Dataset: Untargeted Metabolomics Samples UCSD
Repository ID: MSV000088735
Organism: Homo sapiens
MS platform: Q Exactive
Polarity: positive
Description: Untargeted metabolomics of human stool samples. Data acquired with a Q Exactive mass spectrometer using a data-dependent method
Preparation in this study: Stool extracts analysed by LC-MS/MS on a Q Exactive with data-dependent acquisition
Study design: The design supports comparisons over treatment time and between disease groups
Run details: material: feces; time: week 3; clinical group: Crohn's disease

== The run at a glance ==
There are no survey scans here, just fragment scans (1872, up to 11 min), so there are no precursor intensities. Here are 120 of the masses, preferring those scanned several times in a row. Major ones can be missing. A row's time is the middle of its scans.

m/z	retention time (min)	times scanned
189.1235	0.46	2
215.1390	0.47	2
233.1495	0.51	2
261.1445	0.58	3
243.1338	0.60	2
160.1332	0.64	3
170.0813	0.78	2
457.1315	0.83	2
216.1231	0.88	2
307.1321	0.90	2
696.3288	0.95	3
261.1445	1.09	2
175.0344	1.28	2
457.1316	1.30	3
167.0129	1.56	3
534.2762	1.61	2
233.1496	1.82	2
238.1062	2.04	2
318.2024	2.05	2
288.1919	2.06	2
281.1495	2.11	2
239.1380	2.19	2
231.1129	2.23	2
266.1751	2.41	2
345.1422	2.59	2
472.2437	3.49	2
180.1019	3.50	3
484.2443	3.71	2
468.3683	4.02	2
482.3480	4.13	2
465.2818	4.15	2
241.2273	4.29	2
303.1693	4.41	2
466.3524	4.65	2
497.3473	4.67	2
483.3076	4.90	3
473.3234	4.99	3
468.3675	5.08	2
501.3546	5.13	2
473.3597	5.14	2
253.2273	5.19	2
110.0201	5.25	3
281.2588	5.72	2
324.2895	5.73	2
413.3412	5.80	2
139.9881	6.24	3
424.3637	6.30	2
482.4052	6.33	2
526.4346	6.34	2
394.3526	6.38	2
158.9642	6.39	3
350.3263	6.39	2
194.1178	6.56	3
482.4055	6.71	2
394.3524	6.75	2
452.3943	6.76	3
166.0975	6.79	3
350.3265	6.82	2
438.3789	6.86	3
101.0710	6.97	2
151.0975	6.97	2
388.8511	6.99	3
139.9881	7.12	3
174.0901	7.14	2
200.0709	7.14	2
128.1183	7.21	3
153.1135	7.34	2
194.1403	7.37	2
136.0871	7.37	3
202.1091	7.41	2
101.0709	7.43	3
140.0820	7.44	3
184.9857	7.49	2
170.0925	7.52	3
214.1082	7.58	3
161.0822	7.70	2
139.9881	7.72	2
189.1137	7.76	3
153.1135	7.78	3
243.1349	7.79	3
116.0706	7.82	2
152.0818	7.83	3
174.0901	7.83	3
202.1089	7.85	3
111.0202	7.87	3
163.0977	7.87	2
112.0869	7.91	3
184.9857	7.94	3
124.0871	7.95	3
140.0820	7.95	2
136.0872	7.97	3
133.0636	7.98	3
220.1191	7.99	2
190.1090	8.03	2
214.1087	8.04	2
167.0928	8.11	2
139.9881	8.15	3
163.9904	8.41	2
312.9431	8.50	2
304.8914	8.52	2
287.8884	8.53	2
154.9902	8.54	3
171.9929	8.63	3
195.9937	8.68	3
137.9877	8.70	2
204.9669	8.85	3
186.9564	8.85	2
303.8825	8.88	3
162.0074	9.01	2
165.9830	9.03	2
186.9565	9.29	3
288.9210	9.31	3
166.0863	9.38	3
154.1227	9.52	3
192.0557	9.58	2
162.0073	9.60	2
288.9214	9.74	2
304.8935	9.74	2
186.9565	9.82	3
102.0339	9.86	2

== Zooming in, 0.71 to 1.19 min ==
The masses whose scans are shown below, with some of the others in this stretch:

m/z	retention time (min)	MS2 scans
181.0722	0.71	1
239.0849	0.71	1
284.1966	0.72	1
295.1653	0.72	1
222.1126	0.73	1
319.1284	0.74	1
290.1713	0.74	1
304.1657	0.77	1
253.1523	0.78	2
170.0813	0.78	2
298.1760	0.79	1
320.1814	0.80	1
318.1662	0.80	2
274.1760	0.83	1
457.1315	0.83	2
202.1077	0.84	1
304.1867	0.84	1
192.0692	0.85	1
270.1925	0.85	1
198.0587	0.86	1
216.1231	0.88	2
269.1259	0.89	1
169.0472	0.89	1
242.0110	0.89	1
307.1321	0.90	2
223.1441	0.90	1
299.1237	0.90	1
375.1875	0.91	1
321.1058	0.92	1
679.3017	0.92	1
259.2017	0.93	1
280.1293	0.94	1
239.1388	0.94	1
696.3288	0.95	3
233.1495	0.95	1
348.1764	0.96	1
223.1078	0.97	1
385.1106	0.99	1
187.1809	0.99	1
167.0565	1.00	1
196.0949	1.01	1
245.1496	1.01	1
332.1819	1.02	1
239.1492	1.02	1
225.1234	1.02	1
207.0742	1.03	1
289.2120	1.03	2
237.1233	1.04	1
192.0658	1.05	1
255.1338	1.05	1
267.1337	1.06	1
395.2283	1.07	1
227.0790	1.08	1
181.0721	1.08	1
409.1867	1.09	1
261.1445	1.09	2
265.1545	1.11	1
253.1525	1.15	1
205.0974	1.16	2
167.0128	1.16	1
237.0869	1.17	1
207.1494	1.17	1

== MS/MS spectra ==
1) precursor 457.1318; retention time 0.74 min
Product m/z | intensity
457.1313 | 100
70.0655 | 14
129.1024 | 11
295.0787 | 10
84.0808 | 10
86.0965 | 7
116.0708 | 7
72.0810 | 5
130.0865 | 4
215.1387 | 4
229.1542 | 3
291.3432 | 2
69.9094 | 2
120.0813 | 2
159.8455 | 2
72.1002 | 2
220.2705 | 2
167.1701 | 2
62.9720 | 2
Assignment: Neutral losses: C6H10O5 to 295.0787. Low-mass fragments fit 130.0865 C6H12NO2+, 129.1024 C6H13N2O+, 120.0813 C8H10N+, 116.0708 C5H10NO2+, 86.0965 C5H12N+, 84.0808 C5H10N+, 72.0810 C4H10N+, 70.0655 C4H8N+. Commonly read as 120.0813 (phenylalanine immonium), 86.0965 (leucine or isoleucine immonium), 84.0808 (lysine or pipecolate immonium), though other structures fit. Ranked ion formulas (unconfirmed): C16H21N6O10+, score 0.34.

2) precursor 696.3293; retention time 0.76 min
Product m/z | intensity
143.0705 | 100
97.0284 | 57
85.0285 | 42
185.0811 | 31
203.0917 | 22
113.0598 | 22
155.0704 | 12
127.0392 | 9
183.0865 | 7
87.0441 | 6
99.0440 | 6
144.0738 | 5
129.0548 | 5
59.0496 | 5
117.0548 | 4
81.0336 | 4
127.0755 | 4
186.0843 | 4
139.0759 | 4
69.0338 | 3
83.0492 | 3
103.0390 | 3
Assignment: Likely formula C27H50O19 ([M+NH4]+, ion C27H54NO19+).
Fragment ions:
- 59.0496 C3H7O+
- 81.0336 C5H5O+
- 85.0285 C4H5O2+
- 87.0441 C4H7O2+
- 97.0284 C5H5O2+
- 99.0440 C5H7O2+
- 113.0598 C6H9O2+
- 117.0548 C5H9O3+
- 127.0392 C6H7O3+
- 129.0548 C6H9O3+
- 143.0705 C7H11O3+
- 155.0704 C8H11O3+
- 183.0865 C6H15O6+
- 185.0811 C9H13O4+
- 203.0917 C9H15O5+

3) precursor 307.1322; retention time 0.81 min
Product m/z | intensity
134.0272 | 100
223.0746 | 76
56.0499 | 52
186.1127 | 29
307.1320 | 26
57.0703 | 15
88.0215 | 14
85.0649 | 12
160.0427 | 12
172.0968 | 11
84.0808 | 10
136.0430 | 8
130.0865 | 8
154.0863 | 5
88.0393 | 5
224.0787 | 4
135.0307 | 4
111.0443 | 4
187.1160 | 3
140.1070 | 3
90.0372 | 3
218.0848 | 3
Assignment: Level 3: C12H22N2O5S | [M+H]+ | CCCCC(=O)NC(CCSCC(N)C(=O)O)C(=O)O or isomer.
Fragment ions:
- 56.0499 C3H6N+
- 57.0703 C4H9+
- 84.0808 C5H10N+
- 85.0649 C5H9O+
- 88.0215 C3H6NS+
- 88.0393 C3H6NO2+
- 130.0865 C6H12NO2+
- 134.0272 C4H8NO2S+
- 136.0430 C4H10NO2S+
- 154.0863 C8H12NO2+
- 160.0427 C6H10NO2S+
- 172.0968 C8H14NO3+
- 186.1127 C9H16NO3+
- 223.0746 C7H15N2O4S+ loss of C5H8O
- 307.1320 C12H23N2O5S+ precursor

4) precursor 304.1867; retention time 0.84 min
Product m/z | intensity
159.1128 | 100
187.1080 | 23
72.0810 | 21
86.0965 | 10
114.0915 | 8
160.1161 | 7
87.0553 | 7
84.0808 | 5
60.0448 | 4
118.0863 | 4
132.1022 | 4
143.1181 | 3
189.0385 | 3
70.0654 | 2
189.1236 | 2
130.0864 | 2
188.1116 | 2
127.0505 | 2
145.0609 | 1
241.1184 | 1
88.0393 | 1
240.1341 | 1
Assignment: [M+H]+ of C13H25N3O5; a weak lead is Ser-Val-Val, CC(C)C(NC(=O)C(NC(=O)C(N)CO)C(C)C)C(=O)O or something close to it.
Fragment ions:
- 60.0448 C2H6NO+
- 72.0810 C4H10N+
- 84.0808 C5H10N+
- 86.0965 C5H12N+
- 87.0553 C3H7N2O+
- 114.0915 C6H12NO+
- 159.1128 C7H15N2O2+
- 187.1080 C8H15N2O3+

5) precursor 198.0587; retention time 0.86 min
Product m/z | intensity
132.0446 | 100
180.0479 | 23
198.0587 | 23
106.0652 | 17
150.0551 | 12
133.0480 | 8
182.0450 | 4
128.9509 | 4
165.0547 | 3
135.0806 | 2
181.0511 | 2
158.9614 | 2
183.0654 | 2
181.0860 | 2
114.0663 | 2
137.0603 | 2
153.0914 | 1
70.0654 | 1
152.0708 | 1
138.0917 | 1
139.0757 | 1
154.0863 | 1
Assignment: Ion formula probably C9H12NO2S+.
Fragment ions:
- 106.0652 C7H8N+ loss of C2H4O2S
- 132.0446 C8H6NO+
- 150.0551 C8H8NO2+ loss of CH4S
- 180.0479 C9H10NOS+ loss of H2O
- 198.0587 C9H12NO2S+ precursor

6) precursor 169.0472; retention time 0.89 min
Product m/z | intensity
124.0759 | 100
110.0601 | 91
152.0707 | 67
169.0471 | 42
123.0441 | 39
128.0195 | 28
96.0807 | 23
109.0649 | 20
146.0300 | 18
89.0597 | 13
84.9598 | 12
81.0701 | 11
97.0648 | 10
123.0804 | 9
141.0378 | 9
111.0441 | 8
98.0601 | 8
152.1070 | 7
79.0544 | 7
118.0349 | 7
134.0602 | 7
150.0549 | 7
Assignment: Ion formula probably C6H10NaO4+. Much of the strong signal is not assigned to this ion.

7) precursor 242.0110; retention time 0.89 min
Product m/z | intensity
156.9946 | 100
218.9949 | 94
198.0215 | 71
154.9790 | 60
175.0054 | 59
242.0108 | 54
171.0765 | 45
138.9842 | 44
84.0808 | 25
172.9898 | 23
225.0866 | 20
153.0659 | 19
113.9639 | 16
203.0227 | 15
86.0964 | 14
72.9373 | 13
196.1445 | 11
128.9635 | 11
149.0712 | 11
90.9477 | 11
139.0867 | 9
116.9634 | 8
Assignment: Probably not a sample metabolite as such: iron adduct ion, FeC8H12NO4+.

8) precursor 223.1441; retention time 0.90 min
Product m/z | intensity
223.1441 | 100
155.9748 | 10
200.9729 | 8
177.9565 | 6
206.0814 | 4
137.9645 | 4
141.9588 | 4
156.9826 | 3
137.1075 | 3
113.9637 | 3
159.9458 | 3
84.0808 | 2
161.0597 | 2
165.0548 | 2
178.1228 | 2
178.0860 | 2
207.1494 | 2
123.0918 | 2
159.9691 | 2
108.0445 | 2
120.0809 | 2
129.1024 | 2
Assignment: Ion formula probably C12H19N2O2+. A better scan would help confirm this.

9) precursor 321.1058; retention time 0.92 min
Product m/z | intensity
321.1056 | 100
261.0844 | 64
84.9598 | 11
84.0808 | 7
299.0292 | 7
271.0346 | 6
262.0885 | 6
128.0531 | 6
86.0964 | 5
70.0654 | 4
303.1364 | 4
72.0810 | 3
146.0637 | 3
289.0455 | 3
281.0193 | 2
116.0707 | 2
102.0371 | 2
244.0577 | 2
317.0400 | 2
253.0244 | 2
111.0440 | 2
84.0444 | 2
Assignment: Ion formula probably C13H18N2NaO6+. Another ion of the same compound would help confirm this.
Fragment ions:
- 70.0654 C4H8N+
- 72.0810 C4H10N+
- 84.0808 C5H10N+
- 86.0964 C5H12N+
- 261.0844 C11H14N2NaO4+ loss of C2H4O2
- 321.1056 C13H18N2NaO6+ precursor

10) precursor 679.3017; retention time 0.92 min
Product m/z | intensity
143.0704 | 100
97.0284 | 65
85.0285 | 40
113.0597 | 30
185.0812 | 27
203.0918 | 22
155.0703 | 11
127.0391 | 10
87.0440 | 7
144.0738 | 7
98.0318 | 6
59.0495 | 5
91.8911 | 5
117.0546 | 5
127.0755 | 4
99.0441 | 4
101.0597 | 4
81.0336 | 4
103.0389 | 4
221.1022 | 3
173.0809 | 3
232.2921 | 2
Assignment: Elutes with scan 2, and together they fit one molecule, C27H50O19, as [M+NH4]+ there and [M+H]+ here. So this ion is probably C27H51O19+.
Fragment ions:
- 59.0495 C3H7O+
- 85.0285 C4H5O2+
- 87.0440 C4H7O2+
- 97.0284 C5H5O2+
- 99.0441 C5H7O2+
- 101.0597 C5H9O2+
- 113.0597 C6H9O2+
- 117.0546 C5H9O3+
- 127.0391 C6H7O3+
- 127.0755 C7H11O2+
- 143.0704 C7H11O3+
- 155.0703 C8H11O3+
- 185.0812 C9H13O4+
- 203.0918 C9H15O5+

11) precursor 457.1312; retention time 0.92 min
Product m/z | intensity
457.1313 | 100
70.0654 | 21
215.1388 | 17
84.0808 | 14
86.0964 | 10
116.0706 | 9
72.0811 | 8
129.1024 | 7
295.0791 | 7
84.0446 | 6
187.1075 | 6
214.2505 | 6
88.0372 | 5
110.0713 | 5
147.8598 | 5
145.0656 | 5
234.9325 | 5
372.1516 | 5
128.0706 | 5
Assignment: Neutral losses: C6H10O5 to 295.0791. Low-mass fragments fit 129.1024 C6H13N2O+, 128.0706 C6H10NO2+, 116.0706 C5H10NO2+, 110.0713 C5H8N3+, 86.0964 C5H12N+, 84.0808 C5H10N+, 84.0446 C4H6NO+, 72.0811 C4H10N+, 70.0654 C4H8N+. Commonly read as 110.0713 (histidine immonium), 86.0964 (leucine or isoleucine immonium), 84.0808 (lysine or pipecolate immonium), though other structures fit. Ranked ion formulas (unconfirmed): C16H21N6O10+, score 0.33.

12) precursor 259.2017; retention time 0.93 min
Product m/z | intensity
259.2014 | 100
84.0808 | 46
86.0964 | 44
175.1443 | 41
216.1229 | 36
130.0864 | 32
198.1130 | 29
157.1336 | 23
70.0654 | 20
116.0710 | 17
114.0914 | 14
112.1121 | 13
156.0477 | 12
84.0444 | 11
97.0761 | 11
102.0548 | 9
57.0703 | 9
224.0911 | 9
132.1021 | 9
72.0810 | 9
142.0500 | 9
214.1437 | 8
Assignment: Likely formula C13H26N2O3 ([M+H]+, ion C13H27N2O3+).
Fragment ions:
- 57.0703 C4H9+
- 70.0654 C4H8N+
- 72.0810 C4H10N+
- 84.0444 C4H6NO+
- 84.0808 C5H10N+
- 86.0964 C5H12N+
- 97.0761 C5H9N2+
- 102.0548 C4H8NO2+
- 112.1121 C7H14N+
- 114.0914 C6H12NO+
- 116.0710 C5H10NO2+
- 130.0864 C6H12NO2+
- 132.1021 C6H14NO2+
- 142.0500 C6H8NO3+
- 157.1336 C8H17N2O+
- 175.1443 C8H19N2O2+ loss of C5H8O
- 214.1437 C11H20NO3+ loss of C2H7N
- 259.2014 C13H27N2O3+ precursor

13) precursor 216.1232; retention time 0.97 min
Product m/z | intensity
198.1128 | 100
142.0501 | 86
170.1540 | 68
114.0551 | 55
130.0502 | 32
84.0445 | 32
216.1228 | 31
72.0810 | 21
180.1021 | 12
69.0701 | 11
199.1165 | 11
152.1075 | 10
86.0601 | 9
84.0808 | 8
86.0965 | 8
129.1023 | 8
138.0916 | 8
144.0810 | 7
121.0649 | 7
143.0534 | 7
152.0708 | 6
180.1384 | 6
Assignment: Likely formula C10H17NO4 ([M+H]+, ion C10H18NO4+).
Candidates for C10H17NO4 [M+H]+, with the chance of each:
- CC(C)(O)CCN1C(=O)CCC1C(=O)O, p=0.42
- not listed, p=0.58
Fragment ions:
- 69.0701 C5H9+
- 72.0810 C4H10N+
- 84.0445 C4H6NO+
- 84.0808 C5H10N+
- 86.0601 C4H8NO+
- 86.0965 C5H12N+
- 114.0551 C5H8NO2+
- 121.0649 C8H9O+
- 130.0502 C5H8NO3+ loss of C5H10O
- 138.0916 C8H12NO+ loss of C2H6O3
- 142.0501 C6H8NO3+ loss of C4H10O
- 144.0810 C10H10N+
- 152.0708 C8H10NO2+
- 152.1075 C9H14NO+ loss of CH2O2 + H2O
- 180.1021 C10H14NO2+ loss of 2 H2O
- 198.1128 C10H16NO3+ loss of H2O
- 216.1228 C10H18NO4+ precursor

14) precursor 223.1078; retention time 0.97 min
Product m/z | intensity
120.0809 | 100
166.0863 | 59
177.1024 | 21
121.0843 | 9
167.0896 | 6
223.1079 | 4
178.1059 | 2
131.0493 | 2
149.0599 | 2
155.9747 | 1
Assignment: Putatively Glycyl-L-phenylalanine (C11H14N2O3, [M+H]+): NCC(=O)NC(Cc1ccccc1)C(=O)O. Class: Carboxylic acids and derivatives.
Fragment ions:
- 120.0809 C8H10N+ phenylalanine immonium
- 131.0493 C9H7O+ loss of C2H8N2O2
- 149.0599 C9H9O2+ loss of C2H6N2O
- 166.0863 C9H12NO2+ loss of C2H3NO
- 177.1024 C10H13N2O+ loss of CH2O2
- 223.1079 C11H15N2O3+ precursor

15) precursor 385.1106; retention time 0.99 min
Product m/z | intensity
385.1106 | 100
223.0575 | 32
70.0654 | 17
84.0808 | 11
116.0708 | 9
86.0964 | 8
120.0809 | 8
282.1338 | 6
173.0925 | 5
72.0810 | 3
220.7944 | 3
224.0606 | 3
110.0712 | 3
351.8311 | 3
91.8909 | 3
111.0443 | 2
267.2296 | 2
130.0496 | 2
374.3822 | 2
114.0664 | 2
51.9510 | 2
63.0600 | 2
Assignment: Neutral losses: C6H10O5 to 223.0575. Low-mass fragments fit 173.0925 C7H13N2O3+, 130.0496 C5H8NO3+, 120.0809 C8H10N+, 116.0708 C5H10NO2+, 114.0664 C4H8N3O+, 111.0443 C6H7O2+, 110.0712 C5H8N3+, 86.0964 C5H12N+, 84.0808 C5H10N+, 72.0810 C4H10N+, 70.0654 C4H8N+. Commonly read as 120.0809 (phenylalanine immonium), 86.0964 (leucine or isoleucine immonium), 84.0808 (lysine or pipecolate immonium), though other structures fit.

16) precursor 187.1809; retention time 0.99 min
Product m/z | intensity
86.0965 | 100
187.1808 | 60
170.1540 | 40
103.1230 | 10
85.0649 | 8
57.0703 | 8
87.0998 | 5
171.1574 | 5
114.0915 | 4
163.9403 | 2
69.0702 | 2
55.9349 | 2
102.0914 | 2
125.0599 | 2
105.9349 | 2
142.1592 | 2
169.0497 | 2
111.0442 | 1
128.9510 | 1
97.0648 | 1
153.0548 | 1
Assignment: Likely formula C10H22N2O ([M+H]+, ion C10H23N2O+).
Fragment ions:
- 57.0703 C4H9+
- 85.0649 C5H9O+
- 86.0965 C5H12N+
- 103.1230 C5H15N2+ loss of C5H8O
- 114.0915 C6H12NO+ loss of C4H11N
- 170.1540 C10H20NO+ loss of NH3
- 187.1808 C10H23N2O+ precursor

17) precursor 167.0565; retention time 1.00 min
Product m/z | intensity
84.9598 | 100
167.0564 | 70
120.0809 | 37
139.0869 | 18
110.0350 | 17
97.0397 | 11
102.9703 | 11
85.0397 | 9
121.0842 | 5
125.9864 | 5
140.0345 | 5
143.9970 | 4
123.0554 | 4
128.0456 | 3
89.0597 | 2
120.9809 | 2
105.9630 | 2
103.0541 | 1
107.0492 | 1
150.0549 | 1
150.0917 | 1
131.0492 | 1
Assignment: Ion formula probably C6H7N4O2+. Much of the strong signal is not assigned to this ion.

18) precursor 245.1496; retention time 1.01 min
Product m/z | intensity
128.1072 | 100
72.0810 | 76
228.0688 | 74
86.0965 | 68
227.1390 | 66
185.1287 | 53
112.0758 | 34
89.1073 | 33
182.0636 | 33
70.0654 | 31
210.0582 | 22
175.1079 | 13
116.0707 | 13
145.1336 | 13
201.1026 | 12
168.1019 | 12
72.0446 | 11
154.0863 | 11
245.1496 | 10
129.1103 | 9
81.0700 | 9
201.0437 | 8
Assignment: Likely formula C11H20N2O4 ([M+H]+, ion C11H21N2O4+).
Candidates for C11H20N2O4 [M+H]+, with the chance of each:
- CC(=O)NCCCCCNC(=O)CCC(=O)O (in silico), p=0.22
- not listed, p=0.78
Fragment ions:
- 70.0654 C4H8N+
- 72.0446 C3H6NO+
- 72.0810 C4H10N+
- 81.0700 C6H9+
- 86.0965 C5H12N+
- 89.1073 C4H13N2+
- 112.0758 C6H10NO+
- 116.0707 C5H10NO2+
- 128.1072 C7H14NO+
- 145.1336 C7H17N2O+
- 154.0863 C8H12NO2+ loss of C3H9NO2
- 168.1019 C9H14NO2+ loss of C2H7NO2
- 175.1079 C7H15N2O3+ loss of C4H6O
- 185.1287 C9H17N2O2+ loss of C2H4O2
- 227.1390 C11H19N2O3+ loss of H2O
- 245.1496 C11H21N2O4+ precursor

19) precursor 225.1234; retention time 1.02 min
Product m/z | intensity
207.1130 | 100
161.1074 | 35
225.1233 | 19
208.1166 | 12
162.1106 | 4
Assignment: Likely formula C11H16N2O3 ([M+H]+, ion C11H17N2O3+).
Fragment ions:
- 161.1074 C10H13N2+ loss of CH2O2 + H2O
- 207.1130 C11H15N2O2+ loss of H2O
- 225.1233 C11H17N2O3+ precursor

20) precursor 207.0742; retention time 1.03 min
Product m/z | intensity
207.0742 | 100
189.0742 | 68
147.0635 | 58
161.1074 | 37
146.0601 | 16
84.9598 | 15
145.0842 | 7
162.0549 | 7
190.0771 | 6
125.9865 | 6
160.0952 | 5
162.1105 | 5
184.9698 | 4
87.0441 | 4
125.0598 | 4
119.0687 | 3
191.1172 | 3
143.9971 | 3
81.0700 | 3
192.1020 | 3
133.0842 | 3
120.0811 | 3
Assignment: Low-mass fragments fit 125.0598 C7H9O2+, 87.0441 C4H7O2+.

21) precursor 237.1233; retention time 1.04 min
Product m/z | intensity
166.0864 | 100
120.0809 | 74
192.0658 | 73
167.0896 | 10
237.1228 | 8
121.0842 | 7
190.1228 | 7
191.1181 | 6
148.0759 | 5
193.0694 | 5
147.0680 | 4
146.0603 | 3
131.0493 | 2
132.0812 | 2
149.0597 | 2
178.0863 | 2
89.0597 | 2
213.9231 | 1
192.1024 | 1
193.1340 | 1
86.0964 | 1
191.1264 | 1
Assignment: Ion formula C12H17N2O3+; adduct and structure open. Class: Carboxylic acids and derivatives.
Candidates for C12H16N2O3 [M+H]+, with the chance of each:
- Ala-phe, CC(N)C(=O)NC(Cc1ccccc1)C(=O)O, p=0.29
- 2-(ethylcarbamoylamino)-3-phenylpropanoic acid, CCNC(=O)NC(Cc1ccccc1)C(=O)O, p=0.08
- beta-Ala-Phe, NCCC(=O)NC(Cc1ccccc1)C(=O)O, p=0.03
- not listed, p=0.60
Fragment ions:
- 120.0809 C8H10N+
- 148.0759 C9H10NO+ loss of C3H7NO2
- 166.0864 C9H12NO2+ loss of C3H5NO
- 191.1181 C11H15N2O+ loss of CH2O2
- 192.0658 C10H10NO3+ loss of C2H7N
- 237.1228 C12H17N2O3+ precursor

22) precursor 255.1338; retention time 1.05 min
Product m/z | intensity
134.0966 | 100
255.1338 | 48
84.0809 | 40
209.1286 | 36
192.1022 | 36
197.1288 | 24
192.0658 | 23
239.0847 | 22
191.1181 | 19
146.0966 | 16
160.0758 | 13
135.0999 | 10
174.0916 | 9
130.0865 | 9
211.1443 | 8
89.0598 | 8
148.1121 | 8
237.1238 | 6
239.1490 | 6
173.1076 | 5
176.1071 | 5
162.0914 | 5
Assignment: Ion formula C12H19N2O4+; adduct and structure open.
Fragment ions:
- 84.0809 C5H10N+
- 89.0598 C4H9O2+
- 130.0865 C6H12NO2+
- 134.0966 C9H12N+
- 146.0966 C10H12N+
- 148.1121 C10H14N+
- 160.0758 C10H10NO+
- 162.0914 C10H12NO+ loss of C2H7NO3
- 173.1076 C11H13N2+
- 174.0916 C11H12NO+
- 176.1071 C11H14NO+ loss of CH5NO3
- 191.1181 C11H15N2O+ loss of CH2O2 + H2O
- 192.0658 C10H10NO3+
- 192.1022 C11H14NO2+ loss of CH5NO2
- 197.1288 C10H17N2O2+ loss of C2H2O2
- 209.1286 C11H17N2O2+ loss of CH2O2
- 211.1443 C11H19N2O2+ loss of CO2
- 237.1238 C12H17N2O3+ loss of H2O
- 255.1338 C12H19N2O4+ precursor

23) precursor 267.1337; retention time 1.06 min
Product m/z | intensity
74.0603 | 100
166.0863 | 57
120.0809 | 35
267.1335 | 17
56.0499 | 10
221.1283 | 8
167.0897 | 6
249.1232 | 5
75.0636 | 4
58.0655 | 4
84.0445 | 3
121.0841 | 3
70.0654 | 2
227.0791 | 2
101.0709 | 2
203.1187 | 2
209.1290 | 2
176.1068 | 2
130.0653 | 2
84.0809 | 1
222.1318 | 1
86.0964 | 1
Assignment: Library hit: H-Thr-Phe-OH; C13H18N2O4; [M+H]+; CC(O)C(N)C(=O)NC(Cc1ccccc1)C(=O)O.
Fragment ions:
- 56.0499 C3H6N+
- 58.0655 C3H8N+
- 70.0654 C4H8N+
- 74.0603 C3H8NO+
- 84.0445 C4H6NO+
- 84.0809 C5H10N+
- 86.0964 C5H12N+
- 101.0709 C4H9N2O+
- 120.0809 C8H10N+ phenylalanine immonium
- 166.0863 C9H12NO2+
- 176.1068 C11H14NO+ loss of C2H5NO3
- 203.1187 C12H15N2O+ loss of CH2O2 + H2O
- 221.1283 C12H17N2O2+ loss of CH2O2
- 249.1232 C13H17N2O3+ loss of H2O
- 267.1335 C13H19N2O4+ precursor

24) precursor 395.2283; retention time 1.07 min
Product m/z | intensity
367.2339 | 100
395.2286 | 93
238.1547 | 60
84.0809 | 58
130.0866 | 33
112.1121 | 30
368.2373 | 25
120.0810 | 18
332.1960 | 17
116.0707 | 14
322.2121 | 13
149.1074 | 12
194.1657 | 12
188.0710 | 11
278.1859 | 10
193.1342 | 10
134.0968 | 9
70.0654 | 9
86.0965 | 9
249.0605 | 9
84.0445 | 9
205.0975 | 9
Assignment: Likely formula C19H30N4O5 ([M+H]+, ion C19H31N4O5+).
Fragment ions:
- 70.0654 C4H8N+
- 84.0445 C4H6NO+
- 84.0809 C5H10N+
- 86.0965 C5H12N+
- 112.1121 C7H14N+
- 116.0707 C5H10NO2+
- 120.0810 C8H10N+
- 130.0866 C6H12NO2+
- 134.0968 C9H12N+
- 149.1074 C9H13N2+
- 188.0710 C11H10NO2+
- 193.1342 C11H17N2O+
- 194.1657 C11H20N3+
- 205.0975 C11H13N2O2+
- 238.1547 C12H20N3O2+
- 278.1859 C15H24N3O2+
- 322.2121 C17H28N3O3+ loss of C2H3NO2
- 332.1960 C18H26N3O3+ loss of CH5NO2
- 367.2339 C18H31N4O4+ loss of CO
- 395.2286 C19H31N4O5+ precursor

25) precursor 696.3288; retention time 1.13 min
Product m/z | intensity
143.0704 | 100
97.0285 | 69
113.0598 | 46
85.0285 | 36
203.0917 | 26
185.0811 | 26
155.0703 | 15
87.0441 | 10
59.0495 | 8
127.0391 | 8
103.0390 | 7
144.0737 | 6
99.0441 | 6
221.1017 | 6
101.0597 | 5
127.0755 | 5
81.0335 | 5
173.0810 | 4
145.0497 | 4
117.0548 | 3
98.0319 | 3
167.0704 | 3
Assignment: Likely formula C27H50O19 ([M+NH4]+, ion C27H54NO19+).
Fragment ions:
- 59.0495 C3H7O+
- 81.0335 C5H5O+
- 85.0285 C4H5O2+
- 87.0441 C4H7O2+
- 97.0285 C5H5O2+
- 99.0441 C5H7O2+
- 101.0597 C5H9O2+
- 103.0390 C4H7O3+
- 113.0598 C6H9O2+
- 127.0391 C6H7O3+
- 127.0755 C7H11O2+
- 143.0704 C7H11O3+
- 145.0497 C6H9O4+
- 155.0703 C8H11O3+
- 173.0810 C8H13O4+
- 185.0811 C9H13O4+
- 203.0917 C9H15O5+
- 221.1017 C9H17O6+

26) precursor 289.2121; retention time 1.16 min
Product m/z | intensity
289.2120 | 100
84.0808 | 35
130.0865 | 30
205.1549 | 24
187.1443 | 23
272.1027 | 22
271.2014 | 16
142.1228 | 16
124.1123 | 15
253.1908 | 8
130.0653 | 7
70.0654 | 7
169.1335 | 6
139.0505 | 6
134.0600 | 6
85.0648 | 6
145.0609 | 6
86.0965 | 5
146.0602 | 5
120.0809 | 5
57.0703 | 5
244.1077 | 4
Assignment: Likely formula C14H28N2O4 ([M+H]+, ion C14H29N2O4+).
Fragment ions:
- 57.0703 C4H9+
- 70.0654 C4H8N+
- 84.0808 C5H10N+
- 85.0648 C5H9O+
- 86.0965 C5H12N+
- 120.0809 C8H10N+
- 124.1123 C8H14N+
- 130.0653 C9H8N+
- 130.0865 C6H12NO2+
- 134.0600 C8H8NO+
- 139.0505 C6H7N2O2+
- 142.1228 C8H16NO+
- 145.0609 C5H9N2O3+
- 146.0602 C9H8NO+
- 169.1335 C9H17N2O+
- 187.1443 C9H19N2O2+
- 205.1549 C9H21N2O3+ loss of C5H8O
- 253.1908 C14H25N2O2+ loss of 2 H2O
- 271.2014 C14H27N2O3+ loss of H2O
- 289.2120 C14H29N2O4+ precursor

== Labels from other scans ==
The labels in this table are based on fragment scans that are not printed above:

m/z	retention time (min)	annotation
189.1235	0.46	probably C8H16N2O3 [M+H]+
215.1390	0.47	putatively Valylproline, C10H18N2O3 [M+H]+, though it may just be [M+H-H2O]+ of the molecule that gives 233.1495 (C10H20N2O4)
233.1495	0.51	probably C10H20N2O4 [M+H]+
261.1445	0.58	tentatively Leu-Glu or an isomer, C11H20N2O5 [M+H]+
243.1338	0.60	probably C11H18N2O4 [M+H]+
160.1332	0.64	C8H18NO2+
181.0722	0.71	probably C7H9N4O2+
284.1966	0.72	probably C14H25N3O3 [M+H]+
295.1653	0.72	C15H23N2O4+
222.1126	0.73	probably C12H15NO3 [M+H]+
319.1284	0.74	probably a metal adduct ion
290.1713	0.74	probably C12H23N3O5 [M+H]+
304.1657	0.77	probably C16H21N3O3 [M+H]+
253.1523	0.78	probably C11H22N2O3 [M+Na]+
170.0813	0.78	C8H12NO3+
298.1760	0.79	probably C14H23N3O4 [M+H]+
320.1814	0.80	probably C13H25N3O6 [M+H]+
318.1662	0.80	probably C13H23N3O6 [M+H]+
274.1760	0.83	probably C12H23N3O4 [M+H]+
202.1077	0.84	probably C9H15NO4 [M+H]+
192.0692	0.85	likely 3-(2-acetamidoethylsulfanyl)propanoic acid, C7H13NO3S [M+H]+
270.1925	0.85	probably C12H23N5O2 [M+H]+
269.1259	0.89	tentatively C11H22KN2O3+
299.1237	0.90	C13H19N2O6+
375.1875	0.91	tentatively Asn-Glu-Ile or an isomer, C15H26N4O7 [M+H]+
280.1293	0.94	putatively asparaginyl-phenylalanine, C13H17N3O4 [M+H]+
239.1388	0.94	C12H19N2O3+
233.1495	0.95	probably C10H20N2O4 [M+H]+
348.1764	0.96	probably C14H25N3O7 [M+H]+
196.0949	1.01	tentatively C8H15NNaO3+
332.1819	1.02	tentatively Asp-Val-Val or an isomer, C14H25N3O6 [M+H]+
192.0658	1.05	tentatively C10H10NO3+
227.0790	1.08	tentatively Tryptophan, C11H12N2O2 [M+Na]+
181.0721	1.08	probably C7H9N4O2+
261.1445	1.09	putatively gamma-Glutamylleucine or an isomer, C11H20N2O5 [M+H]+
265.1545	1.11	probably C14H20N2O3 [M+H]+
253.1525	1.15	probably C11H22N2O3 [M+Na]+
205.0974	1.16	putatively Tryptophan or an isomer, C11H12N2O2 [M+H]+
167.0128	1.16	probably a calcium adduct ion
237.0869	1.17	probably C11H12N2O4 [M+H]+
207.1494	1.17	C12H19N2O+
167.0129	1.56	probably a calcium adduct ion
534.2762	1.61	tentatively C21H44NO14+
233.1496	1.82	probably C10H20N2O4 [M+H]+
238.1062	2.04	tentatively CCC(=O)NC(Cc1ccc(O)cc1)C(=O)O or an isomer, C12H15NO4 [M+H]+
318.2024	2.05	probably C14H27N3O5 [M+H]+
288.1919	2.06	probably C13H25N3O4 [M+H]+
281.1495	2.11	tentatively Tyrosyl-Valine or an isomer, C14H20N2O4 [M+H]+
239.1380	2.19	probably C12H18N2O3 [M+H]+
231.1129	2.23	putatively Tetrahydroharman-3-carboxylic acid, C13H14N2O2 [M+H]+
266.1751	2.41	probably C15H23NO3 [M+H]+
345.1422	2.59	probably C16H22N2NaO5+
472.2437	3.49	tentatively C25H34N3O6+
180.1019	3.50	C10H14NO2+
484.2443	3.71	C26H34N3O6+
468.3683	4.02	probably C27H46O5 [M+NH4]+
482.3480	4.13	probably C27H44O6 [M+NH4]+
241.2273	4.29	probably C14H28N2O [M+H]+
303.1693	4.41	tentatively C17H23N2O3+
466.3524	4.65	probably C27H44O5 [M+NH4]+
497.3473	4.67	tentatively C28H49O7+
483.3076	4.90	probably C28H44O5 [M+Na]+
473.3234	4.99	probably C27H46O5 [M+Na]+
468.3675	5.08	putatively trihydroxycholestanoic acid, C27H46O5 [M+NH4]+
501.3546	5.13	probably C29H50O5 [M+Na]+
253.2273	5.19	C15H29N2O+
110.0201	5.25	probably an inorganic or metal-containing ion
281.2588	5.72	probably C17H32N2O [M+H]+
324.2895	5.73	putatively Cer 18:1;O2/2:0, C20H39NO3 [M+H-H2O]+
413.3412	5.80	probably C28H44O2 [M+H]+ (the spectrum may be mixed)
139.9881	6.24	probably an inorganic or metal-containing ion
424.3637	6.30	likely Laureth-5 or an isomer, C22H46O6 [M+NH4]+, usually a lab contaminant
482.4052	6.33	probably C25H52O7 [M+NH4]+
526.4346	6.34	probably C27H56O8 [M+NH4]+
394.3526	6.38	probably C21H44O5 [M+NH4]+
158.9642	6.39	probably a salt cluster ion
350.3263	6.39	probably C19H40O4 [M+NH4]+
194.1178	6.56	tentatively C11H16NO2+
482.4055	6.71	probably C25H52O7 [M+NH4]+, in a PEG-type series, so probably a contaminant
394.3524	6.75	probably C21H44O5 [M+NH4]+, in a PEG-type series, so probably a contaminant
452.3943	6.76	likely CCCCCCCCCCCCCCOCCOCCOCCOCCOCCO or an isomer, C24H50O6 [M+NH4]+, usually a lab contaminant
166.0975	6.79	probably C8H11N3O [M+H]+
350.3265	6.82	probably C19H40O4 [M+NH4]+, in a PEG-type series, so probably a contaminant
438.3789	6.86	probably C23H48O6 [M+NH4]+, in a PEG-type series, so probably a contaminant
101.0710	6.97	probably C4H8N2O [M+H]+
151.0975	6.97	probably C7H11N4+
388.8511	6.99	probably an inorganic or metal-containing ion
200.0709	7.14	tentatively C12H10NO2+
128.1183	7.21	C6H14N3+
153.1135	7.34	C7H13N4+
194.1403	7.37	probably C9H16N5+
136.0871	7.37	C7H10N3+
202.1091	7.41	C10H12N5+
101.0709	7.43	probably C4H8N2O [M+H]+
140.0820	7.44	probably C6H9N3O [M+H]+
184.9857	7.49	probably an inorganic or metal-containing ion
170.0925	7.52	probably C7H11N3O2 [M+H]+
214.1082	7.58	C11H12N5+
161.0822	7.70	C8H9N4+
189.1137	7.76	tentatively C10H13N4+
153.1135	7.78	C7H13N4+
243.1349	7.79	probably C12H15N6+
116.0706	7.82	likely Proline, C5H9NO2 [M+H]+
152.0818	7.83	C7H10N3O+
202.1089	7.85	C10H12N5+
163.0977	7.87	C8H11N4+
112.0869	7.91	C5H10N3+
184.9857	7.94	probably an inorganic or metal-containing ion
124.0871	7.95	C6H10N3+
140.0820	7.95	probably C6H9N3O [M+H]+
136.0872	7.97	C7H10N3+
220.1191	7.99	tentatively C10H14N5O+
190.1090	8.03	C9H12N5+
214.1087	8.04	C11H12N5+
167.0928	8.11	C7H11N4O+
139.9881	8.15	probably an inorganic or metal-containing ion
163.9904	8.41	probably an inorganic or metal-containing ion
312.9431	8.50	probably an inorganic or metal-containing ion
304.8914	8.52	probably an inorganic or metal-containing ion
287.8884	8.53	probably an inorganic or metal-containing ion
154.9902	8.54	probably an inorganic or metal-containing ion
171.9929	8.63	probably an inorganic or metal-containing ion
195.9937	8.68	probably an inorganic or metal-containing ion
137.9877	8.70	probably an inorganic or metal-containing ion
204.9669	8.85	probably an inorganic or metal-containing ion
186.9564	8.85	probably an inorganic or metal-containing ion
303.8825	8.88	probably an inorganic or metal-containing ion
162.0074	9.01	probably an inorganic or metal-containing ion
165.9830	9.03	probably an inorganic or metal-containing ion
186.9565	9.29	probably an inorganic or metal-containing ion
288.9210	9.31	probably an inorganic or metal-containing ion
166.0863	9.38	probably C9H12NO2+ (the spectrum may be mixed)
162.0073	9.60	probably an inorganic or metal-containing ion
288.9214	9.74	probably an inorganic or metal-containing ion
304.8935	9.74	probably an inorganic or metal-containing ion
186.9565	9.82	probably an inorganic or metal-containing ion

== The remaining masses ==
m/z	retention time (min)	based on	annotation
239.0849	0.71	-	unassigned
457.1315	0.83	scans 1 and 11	unassigned
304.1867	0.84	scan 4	tentatively Ser-Val-Val or an isomer, C13H25N3O5 [M+H]+
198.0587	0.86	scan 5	tentatively C9H12NO2S+
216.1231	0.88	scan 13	probably C10H17NO4 [M+H]+
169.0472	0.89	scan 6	tentatively C6H10NaO4+ (the spectrum may be mixed)
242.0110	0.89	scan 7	probably an iron adduct ion
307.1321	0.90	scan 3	tentatively CCCCC(=O)NC(CCSCC(N)C(=O)O)C(=O)O or an isomer, C12H22N2O5S [M+H]+
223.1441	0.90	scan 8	tentatively C12H19N2O2+
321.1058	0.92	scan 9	tentatively C13H18N2NaO6+
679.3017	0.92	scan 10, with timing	probably [M+H]+ of the molecule that gives 696.3288 (C27H50O19)
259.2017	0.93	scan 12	probably C13H26N2O3 [M+H]+
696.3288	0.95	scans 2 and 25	probably C27H50O19 [M+NH4]+
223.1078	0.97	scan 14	putatively Glycyl-L-phenylalanine, C11H14N2O3 [M+H]+
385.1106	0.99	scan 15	unassigned
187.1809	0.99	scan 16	probably C10H22N2O [M+H]+
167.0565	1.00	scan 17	tentatively C6H7N4O2+ (the spectrum may be mixed)
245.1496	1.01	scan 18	probably C11H20N2O4 [M+H]+
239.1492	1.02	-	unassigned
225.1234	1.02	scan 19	probably C11H16N2O3 [M+H]+
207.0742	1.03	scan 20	unassigned
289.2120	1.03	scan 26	probably C14H28N2O4 [M+H]+
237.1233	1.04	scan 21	C12H17N2O3+
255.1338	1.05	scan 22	C12H19N2O4+
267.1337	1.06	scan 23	putatively H-Thr-Phe-OH, C13H18N2O4 [M+H]+
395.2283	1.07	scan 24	probably C19H30N4O5 [M+H]+
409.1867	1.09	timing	probably [2M+H]+ of the molecule that gives 205.0974 (putatively Tryptophan or an isomer)
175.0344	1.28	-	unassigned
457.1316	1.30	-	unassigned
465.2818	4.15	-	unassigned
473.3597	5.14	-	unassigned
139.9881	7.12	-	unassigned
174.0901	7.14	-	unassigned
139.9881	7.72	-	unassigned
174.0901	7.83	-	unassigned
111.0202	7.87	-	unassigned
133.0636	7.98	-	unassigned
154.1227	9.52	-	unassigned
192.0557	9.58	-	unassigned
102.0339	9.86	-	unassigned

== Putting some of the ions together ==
- At 0.95 min, 2 masses probably come from one molecule, C27H50O19: 696.3288 [M+NH4]+ and 679.3017 [M+H]+.
- At 1.16 min, 2 masses probably come from one molecule, putatively Tryptophan or an isomer (C11H12N2O2): 205.0974 [M+H]+ and 409.1867 [2M+H]+.